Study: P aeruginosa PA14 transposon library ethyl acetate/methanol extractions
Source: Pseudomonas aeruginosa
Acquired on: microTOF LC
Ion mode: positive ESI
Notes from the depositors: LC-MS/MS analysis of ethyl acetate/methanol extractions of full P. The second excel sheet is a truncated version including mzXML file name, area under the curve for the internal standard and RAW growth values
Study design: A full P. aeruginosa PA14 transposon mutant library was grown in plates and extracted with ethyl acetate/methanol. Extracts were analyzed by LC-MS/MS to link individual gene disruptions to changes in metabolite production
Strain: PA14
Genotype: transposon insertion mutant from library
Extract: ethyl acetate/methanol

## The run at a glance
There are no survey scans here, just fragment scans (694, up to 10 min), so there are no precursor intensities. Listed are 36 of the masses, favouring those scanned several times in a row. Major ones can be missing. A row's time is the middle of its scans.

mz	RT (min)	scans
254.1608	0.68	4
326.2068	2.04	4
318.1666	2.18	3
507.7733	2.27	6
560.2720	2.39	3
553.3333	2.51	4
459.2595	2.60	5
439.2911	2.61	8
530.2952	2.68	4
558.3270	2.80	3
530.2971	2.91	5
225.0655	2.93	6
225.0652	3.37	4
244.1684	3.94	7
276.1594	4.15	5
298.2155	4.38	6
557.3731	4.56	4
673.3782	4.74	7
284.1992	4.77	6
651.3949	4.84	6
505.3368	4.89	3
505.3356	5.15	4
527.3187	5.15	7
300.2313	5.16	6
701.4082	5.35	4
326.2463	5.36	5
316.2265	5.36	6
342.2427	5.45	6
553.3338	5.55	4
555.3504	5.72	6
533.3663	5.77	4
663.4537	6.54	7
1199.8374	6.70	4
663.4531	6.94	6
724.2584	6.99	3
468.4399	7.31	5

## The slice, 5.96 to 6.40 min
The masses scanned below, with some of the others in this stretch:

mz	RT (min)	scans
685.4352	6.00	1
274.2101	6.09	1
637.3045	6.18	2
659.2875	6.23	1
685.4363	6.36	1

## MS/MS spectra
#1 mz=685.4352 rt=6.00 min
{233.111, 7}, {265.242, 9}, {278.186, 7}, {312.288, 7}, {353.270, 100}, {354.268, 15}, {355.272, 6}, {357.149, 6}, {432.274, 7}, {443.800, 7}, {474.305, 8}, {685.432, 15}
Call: Best ion formula, uncertain: C42H63NaO4P+. Another ion of the same compound would help confirm this.

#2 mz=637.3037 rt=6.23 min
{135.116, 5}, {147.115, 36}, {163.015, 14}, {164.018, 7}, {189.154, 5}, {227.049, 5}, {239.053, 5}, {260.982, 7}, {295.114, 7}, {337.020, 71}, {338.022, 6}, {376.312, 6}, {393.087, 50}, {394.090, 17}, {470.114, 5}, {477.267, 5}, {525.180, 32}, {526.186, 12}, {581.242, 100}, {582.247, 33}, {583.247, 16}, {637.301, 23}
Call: Best ion formula, uncertain: C23H46N6NaO13+. This scan alone may not settle the call.
Fragment ions: 525.180 = C15H30N6NaO13+ | 581.242 = C19H38N6NaO13+ | 637.301 = C23H46N6NaO13+ (precursor)

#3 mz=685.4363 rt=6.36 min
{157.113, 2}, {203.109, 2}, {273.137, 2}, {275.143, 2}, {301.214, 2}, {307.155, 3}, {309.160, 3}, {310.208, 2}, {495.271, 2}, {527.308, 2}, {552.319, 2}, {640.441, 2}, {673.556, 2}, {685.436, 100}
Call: [M+Na]+ of C42H63O4P; a weak lead is Tris(2,4-di-tert-butylphenyl)phosphate, CC(C)(C)c1ccc(OP(=O)(Oc2ccc(C(C)(C)C)cc2C(C)(C)C)Oc2ccc(C(C)(C)C)cc2C(C)(C)C)c(C(C)(C)C)c1 or something close to it. Another ion of the same compound would help confirm this.
Fragment ions: 495.271 = C30H40O4P+ | 685.436 = C42H63NaO4P+ (precursor)

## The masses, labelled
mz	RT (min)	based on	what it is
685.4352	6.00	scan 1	tentatively C42H63NaO4P+
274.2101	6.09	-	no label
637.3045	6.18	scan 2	tentatively C23H46N6NaO13+
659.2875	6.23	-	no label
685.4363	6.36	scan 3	tentatively Tris(2,4-di-tert-butylphenyl)phosphate or an isomer, C42H63O4P [M+Na]+, usually a lab contaminant